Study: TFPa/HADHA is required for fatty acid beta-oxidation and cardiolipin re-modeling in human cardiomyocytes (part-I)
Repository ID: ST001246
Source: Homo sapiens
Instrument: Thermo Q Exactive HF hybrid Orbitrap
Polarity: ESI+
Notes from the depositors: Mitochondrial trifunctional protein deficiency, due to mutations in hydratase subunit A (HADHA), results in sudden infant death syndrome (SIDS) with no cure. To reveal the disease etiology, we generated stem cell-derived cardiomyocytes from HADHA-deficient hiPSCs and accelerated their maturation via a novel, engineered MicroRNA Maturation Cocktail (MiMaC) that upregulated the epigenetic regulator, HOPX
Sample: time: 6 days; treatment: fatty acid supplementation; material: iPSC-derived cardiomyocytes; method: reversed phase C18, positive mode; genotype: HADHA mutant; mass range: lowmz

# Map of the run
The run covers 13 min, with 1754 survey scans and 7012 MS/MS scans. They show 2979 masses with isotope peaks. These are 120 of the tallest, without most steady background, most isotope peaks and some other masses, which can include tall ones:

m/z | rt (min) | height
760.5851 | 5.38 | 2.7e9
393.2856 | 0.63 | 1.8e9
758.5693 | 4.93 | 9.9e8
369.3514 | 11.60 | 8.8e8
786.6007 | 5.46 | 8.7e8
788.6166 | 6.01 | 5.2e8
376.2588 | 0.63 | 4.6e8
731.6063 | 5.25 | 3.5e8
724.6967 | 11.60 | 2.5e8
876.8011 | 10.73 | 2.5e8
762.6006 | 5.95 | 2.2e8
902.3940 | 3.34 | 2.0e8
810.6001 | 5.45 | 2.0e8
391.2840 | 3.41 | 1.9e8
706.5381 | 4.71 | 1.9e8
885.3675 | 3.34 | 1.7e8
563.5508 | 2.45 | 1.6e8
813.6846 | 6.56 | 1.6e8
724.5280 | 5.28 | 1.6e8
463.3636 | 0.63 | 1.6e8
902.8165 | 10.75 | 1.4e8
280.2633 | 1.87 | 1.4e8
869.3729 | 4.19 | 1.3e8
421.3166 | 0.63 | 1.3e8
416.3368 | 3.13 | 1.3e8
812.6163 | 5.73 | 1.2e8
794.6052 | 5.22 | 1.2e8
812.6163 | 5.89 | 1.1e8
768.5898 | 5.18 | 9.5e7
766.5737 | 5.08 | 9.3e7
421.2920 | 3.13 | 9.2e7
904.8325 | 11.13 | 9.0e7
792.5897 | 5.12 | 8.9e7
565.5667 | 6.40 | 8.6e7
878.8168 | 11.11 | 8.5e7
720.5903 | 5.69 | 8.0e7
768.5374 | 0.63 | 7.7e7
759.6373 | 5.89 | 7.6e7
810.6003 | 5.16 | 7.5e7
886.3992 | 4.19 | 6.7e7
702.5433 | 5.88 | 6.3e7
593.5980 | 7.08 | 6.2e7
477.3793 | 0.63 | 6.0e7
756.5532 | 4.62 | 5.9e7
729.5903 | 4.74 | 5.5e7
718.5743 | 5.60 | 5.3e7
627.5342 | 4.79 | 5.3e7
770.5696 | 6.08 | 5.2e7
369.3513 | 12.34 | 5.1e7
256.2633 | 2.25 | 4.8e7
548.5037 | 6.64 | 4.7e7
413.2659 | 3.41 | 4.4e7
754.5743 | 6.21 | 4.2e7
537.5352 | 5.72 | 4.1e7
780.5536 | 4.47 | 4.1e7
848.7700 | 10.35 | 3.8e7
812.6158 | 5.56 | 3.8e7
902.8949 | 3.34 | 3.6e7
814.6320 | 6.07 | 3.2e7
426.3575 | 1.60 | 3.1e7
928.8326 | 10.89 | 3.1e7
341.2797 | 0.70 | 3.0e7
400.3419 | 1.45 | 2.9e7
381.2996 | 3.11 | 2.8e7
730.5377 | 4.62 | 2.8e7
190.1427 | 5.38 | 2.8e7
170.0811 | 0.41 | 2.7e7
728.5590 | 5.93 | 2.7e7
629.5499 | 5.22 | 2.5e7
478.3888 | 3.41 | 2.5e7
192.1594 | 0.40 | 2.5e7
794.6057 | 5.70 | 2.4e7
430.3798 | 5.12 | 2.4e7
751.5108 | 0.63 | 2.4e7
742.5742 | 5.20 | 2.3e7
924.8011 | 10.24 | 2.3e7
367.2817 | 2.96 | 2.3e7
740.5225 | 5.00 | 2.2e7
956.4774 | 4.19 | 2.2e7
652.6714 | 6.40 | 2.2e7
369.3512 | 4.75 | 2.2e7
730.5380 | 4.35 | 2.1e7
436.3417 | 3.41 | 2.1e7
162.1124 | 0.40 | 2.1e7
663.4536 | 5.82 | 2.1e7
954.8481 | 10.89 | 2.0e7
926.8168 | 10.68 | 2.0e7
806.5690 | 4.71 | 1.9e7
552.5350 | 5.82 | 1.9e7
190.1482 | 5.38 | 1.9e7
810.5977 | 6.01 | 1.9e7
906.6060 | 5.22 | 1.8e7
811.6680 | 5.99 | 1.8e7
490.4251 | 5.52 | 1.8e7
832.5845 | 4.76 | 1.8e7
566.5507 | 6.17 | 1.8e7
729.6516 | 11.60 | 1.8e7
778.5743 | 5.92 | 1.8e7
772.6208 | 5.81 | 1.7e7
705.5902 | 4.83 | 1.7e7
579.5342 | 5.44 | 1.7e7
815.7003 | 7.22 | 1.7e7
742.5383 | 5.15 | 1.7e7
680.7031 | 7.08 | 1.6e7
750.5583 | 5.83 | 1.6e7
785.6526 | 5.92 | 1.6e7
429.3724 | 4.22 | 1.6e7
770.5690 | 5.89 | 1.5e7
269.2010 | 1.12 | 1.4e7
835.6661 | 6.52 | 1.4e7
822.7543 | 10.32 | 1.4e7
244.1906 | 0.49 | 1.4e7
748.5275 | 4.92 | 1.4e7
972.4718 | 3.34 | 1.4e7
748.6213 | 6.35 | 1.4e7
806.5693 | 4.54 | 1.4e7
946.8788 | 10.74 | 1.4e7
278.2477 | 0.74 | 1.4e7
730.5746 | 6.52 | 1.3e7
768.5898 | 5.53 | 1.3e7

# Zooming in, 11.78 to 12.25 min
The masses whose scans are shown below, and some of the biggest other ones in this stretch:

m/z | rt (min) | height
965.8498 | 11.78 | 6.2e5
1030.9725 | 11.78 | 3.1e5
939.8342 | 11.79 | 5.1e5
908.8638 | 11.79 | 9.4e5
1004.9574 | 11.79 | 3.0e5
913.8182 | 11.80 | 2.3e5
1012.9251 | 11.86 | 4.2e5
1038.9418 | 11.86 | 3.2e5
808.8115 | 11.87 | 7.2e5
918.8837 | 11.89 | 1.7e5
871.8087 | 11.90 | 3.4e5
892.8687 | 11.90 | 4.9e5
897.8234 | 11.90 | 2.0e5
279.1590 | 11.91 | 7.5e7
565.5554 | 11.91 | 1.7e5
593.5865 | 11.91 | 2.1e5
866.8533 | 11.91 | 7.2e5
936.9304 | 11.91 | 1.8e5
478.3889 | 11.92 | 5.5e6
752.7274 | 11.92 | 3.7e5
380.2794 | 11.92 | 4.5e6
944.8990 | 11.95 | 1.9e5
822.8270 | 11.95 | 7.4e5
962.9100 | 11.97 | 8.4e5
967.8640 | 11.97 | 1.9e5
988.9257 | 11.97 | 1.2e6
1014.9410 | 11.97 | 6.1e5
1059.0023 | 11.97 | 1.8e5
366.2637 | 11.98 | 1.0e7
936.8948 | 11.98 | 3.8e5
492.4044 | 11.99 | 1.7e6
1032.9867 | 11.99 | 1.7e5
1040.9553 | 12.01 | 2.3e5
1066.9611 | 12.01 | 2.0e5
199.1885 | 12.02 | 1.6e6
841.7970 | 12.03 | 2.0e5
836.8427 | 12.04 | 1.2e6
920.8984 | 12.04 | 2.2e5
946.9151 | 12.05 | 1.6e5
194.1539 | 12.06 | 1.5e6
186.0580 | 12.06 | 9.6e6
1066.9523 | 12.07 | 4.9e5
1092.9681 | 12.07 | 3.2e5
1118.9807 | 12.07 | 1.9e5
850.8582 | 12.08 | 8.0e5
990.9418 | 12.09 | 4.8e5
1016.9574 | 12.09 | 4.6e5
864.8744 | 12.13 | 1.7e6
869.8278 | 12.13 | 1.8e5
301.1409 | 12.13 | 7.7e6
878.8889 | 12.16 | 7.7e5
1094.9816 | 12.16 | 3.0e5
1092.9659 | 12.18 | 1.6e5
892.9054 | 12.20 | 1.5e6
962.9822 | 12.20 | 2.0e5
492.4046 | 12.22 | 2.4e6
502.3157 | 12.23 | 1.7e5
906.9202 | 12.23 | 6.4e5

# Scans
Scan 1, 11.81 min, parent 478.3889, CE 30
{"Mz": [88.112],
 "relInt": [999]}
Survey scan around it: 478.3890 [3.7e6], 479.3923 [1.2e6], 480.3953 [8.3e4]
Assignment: Best ion formula, uncertain: C29H52NO4+.
Peaks: 88.112 = C5H14N+

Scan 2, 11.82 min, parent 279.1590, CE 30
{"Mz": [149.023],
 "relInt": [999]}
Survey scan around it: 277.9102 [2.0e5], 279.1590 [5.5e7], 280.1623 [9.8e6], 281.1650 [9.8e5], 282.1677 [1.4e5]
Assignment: [M+H]+ of C16H22O4; a weak lead is Dibutyl phthalate, CCCCOC(=O)c1ccccc1C(=O)OCCCC or something close to it. Likely class: Benzene and substituted derivatives.
Peaks: 149.023 = C8H5O3+
Possible structures for C16H22O4 [M+H]+ (probability): Dibutyl phthalate, CCCCOC(=O)c1ccccc1C(=O)OCCCC, p=0.44; Diisobutyl phthalate, CC(C)COC(=O)c1ccccc1C(=O)OCC(C)C, p=0.06; Octyl hydrogen phthalate, CCCCCCCCOC(=O)c1ccccc1C(=O)O, p=0.05; other, p=0.45

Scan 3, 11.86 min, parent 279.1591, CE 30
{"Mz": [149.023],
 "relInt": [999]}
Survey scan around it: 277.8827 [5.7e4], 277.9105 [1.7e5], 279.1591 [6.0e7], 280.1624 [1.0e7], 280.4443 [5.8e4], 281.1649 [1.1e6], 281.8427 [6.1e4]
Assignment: C16H23O4+; most likely C16H22O4 as [M+H]+. No structure assigned. Likely class: Benzene and substituted derivatives.
Peaks: 149.023 = C8H5O3+
Possible structures for C16H22O4 [M+H]+ (probability): Dibutyl phthalate, CCCCOC(=O)c1ccccc1C(=O)OCCCC, p=0.44; Diisobutyl phthalate, CC(C)COC(=O)c1ccccc1C(=O)OCC(C)C, p=0.09; Octyl hydrogen phthalate, CCCCCCCCOC(=O)c1ccccc1C(=O)O, p=0.07; other, p=0.40

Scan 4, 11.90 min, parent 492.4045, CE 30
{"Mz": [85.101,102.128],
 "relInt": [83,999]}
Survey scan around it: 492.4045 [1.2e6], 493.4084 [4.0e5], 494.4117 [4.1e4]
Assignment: Best ion formula, uncertain: C30H54NO4+.
Peaks: 85.101 = C6H13+; 102.128 = C6H16N+

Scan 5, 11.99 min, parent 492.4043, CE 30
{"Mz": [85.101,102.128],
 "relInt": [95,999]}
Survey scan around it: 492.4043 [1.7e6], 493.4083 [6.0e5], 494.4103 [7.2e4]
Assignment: Best ion formula, uncertain: C30H54NO4+.
Peaks: 85.101 = C6H13+; 102.128 = C6H16N+

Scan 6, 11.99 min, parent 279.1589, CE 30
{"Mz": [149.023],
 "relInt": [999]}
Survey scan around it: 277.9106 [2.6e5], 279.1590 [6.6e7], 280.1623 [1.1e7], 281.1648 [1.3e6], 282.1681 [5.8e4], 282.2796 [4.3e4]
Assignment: [M+H]+ of C16H22O4; a weak lead is Dibutyl phthalate, CCCCOC(=O)c1ccccc1C(=O)OCCCC or something close to it. Likely class: Benzene and substituted derivatives.
Peaks: 149.023 = C8H5O3+
Possible structures for C16H22O4 [M+H]+ (probability): Dibutyl phthalate, CCCCOC(=O)c1ccccc1C(=O)OCCCC, p=0.44; Diisobutyl phthalate, CC(C)COC(=O)c1ccccc1C(=O)OCC(C)C, p=0.05; Octyl hydrogen phthalate, CCCCCCCCOC(=O)c1ccccc1C(=O)O, p=0.05; other, p=0.46

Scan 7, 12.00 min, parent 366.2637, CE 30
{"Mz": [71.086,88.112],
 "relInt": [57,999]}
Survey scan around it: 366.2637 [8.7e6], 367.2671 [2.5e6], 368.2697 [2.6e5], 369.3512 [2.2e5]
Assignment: Best ion formula, uncertain: C21H36NO4+.
Peaks: 71.086 = C5H11+; 88.112 = C5H14N+

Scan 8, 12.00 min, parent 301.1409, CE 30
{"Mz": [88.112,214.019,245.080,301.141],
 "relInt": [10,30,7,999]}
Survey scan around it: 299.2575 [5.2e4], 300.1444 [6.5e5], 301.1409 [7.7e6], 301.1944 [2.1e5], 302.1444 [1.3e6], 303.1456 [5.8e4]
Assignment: Best ion formula, uncertain: C16H22NaO4+. This scan alone may not settle the call.

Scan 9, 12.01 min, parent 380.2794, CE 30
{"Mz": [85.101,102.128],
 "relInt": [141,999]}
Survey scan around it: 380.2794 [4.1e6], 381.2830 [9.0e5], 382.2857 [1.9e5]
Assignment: Best ion formula, uncertain: C22H38NO4+.
Peaks: 85.101 = C6H13+; 102.128 = C6H16N+

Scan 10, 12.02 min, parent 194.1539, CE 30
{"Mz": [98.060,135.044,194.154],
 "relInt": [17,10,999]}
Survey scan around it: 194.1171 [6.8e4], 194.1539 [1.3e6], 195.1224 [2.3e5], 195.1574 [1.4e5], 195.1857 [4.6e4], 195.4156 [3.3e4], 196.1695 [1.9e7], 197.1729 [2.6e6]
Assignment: Best ion formula, uncertain: C12H20NO+.
Peaks: 98.060 = C5H8NO+ (loss of C7H12); 194.154 = precursor

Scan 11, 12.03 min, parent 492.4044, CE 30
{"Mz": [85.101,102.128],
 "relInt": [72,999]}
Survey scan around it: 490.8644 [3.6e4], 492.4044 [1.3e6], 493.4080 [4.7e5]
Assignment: Best ion formula, uncertain: C30H54NO4+.
Peaks: 85.101 = C6H13+; 102.128 = C6H16N+

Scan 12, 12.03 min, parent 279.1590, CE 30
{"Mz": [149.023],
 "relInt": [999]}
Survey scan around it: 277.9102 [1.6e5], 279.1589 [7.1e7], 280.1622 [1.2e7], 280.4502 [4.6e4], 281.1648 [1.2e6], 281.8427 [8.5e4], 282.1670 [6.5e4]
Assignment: [M+H]+ of C16H22O4; a weak lead is Dibutyl phthalate, CCCCOC(=O)c1ccccc1C(=O)OCCCC or something close to it. Likely class: Benzene and substituted derivatives.
Peaks: 149.023 = C8H5O3+
Possible structures for C16H22O4 [M+H]+ (probability): Dibutyl phthalate, CCCCOC(=O)c1ccccc1C(=O)OCCCC, p=0.44; Diisobutyl phthalate, CC(C)COC(=O)c1ccccc1C(=O)OCC(C)C, p=0.06; Octyl hydrogen phthalate, CCCCCCCCOC(=O)c1ccccc1C(=O)O, p=0.05; other, p=0.45

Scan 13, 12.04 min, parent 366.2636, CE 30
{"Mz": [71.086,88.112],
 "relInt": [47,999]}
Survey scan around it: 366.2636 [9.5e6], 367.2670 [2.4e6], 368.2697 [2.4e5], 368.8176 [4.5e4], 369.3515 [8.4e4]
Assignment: Best ion formula, uncertain: C21H36NO4+.
Peaks: 71.086 = C5H11+; 88.112 = C5H14N+

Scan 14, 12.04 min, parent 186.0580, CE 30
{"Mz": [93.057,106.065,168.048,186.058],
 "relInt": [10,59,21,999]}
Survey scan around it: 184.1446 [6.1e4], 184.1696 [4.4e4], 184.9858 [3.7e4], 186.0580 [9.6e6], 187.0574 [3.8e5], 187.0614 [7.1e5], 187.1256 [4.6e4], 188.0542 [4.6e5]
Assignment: Best ion formula, uncertain: C8H12NO2S+. This spectrum alone may not be enough to confirm it.
Peaks: 93.057 = C6H7N+•; 106.065 = C7H8N+ (loss of CH4O2S); 168.048 = C8H10NOS+ (loss of H2O); 186.058 = precursor

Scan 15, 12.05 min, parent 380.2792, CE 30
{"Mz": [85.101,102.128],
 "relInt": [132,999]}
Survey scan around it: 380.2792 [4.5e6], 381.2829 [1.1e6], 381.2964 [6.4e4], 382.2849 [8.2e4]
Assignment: Best ion formula, uncertain: C22H38NO4+.
Peaks: 85.101 = C6H13+; 102.128 = C6H16N+

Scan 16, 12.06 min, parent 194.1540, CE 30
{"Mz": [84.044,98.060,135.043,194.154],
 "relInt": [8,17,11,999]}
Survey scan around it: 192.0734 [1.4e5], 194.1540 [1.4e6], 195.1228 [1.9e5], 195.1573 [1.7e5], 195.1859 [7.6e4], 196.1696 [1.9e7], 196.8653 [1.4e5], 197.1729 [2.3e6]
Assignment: The ion is C12H20NO+. This scan alone may not settle the call.
Peaks: 84.044 = C4H6NO+; 98.060 = C5H8NO+ (loss of C7H12); 194.154 = precursor

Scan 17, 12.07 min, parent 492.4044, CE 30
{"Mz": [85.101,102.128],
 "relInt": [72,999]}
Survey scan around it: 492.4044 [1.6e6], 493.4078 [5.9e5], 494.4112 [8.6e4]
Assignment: Best ion formula, uncertain: C30H54NO4+.
Peaks: 85.101 = C6H13+; 102.128 = C6H16N+

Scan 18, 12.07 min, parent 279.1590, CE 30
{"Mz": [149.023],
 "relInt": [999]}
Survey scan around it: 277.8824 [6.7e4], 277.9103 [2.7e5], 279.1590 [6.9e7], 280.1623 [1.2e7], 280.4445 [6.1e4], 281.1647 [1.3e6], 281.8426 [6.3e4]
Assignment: [M+H]+ of C16H22O4; a weak lead is Dibutyl phthalate, CCCCOC(=O)c1ccccc1C(=O)OCCCC or something close to it. Likely class: Benzene and substituted derivatives.
Peaks: 149.023 = C8H5O3+
Possible structures for C16H22O4 [M+H]+ (probability): Dibutyl phthalate, CCCCOC(=O)c1ccccc1C(=O)OCCCC, p=0.44; Diisobutyl phthalate, CC(C)COC(=O)c1ccccc1C(=O)OCC(C)C, p=0.06; Octyl hydrogen phthalate, CCCCCCCCOC(=O)c1ccccc1C(=O)O, p=0.05; other, p=0.45

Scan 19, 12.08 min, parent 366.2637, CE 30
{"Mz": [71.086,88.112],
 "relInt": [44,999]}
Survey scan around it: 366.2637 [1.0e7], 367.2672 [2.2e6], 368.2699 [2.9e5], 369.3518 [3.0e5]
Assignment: Best ion formula, uncertain: C21H36NO4+.
Peaks: 71.086 = C5H11+; 88.112 = C5H14N+

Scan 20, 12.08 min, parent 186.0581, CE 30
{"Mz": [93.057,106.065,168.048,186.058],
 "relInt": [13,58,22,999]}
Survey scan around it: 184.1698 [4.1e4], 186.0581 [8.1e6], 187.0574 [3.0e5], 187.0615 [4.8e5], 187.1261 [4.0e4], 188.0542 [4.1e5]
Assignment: Best ion formula, uncertain: C8H12NO2S+. This spectrum alone may not be enough to confirm it.
Peaks: 93.057 = C6H7N+•; 106.065 = C7H8N+ (loss of CH4O2S); 168.048 = C8H10NOS+ (loss of H2O); 186.058 = precursor

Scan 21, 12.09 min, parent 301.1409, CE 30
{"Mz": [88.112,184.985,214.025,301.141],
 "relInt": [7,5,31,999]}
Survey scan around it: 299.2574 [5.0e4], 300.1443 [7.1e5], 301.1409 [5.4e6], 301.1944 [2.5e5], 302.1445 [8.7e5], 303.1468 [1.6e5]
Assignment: Best ion formula, uncertain: C16H22NaO4+. This scan alone may not settle the call.

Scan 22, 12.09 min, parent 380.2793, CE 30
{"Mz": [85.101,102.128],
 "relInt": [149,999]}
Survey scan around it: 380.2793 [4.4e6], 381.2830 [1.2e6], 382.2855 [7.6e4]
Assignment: Best ion formula, uncertain: C22H38NO4+.
Peaks: 85.101 = C6H13+; 102.128 = C6H16N+

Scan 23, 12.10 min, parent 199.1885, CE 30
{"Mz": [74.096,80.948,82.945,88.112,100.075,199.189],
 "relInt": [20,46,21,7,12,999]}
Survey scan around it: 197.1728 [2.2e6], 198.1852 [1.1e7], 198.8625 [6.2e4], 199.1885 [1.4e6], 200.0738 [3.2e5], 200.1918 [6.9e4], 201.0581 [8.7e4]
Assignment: By mass alone: 88.112 C5H14N+, 74.096 C4H12N+. Formula: undetermined. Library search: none.

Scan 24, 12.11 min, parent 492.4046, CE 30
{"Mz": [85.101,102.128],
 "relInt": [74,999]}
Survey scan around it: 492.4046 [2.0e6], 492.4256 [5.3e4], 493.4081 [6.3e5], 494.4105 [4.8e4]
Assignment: Best ion formula, uncertain: C30H54NO4+.
Peaks: 85.101 = C6H13+; 102.128 = C6H16N+

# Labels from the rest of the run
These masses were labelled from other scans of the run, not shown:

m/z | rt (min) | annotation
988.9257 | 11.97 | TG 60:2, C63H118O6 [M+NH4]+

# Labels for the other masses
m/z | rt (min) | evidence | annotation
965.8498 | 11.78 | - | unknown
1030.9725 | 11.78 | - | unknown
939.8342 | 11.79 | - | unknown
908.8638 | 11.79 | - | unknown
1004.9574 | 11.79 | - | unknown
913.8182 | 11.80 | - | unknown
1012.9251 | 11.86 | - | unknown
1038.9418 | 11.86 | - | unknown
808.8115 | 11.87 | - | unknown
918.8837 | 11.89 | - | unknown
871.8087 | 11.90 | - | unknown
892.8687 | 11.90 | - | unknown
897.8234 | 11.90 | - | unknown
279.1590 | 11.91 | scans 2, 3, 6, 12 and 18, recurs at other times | tentatively Dibutyl phthalate or an isomer, C16H22O4 [M+H]+, usually a lab contaminant (perhaps background, or a peak's tail)
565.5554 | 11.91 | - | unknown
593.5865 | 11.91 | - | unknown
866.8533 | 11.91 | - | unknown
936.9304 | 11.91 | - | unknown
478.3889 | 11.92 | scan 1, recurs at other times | tentatively C29H52NO4+ (perhaps background, or a peak's tail)
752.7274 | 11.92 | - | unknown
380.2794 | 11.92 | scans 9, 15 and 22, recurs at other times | tentatively C22H38NO4+ (perhaps background, or a peak's tail)
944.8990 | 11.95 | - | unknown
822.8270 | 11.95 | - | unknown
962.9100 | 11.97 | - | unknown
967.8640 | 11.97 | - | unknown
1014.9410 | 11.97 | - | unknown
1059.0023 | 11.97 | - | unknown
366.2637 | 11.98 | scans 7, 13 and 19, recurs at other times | tentatively C21H36NO4+ (perhaps background, or a peak's tail)
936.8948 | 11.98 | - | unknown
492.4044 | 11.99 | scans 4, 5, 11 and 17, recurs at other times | tentatively C30H54NO4+ (perhaps background, or a peak's tail)
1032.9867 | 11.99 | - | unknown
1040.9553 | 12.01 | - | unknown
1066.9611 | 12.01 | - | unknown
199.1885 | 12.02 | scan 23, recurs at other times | unknown (perhaps background, or a peak's tail)
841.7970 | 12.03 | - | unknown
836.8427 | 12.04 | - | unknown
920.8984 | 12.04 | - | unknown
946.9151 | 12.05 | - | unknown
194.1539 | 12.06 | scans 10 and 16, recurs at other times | tentatively C12H20NO+ (perhaps background, or a peak's tail)
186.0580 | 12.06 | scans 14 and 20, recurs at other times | tentatively C8H12NO2S+ (perhaps background, or a peak's tail)
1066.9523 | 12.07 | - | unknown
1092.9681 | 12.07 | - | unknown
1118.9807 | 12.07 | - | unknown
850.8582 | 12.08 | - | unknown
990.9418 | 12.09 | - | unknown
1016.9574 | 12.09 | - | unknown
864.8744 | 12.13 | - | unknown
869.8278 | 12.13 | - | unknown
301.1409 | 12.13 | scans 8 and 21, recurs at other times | tentatively C16H22NaO4+ (perhaps background, or a peak's tail)
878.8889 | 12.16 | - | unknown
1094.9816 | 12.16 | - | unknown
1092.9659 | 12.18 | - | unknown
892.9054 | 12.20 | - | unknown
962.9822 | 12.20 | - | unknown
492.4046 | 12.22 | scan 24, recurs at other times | tentatively C30H54NO4+ (perhaps background, or a peak's tail)
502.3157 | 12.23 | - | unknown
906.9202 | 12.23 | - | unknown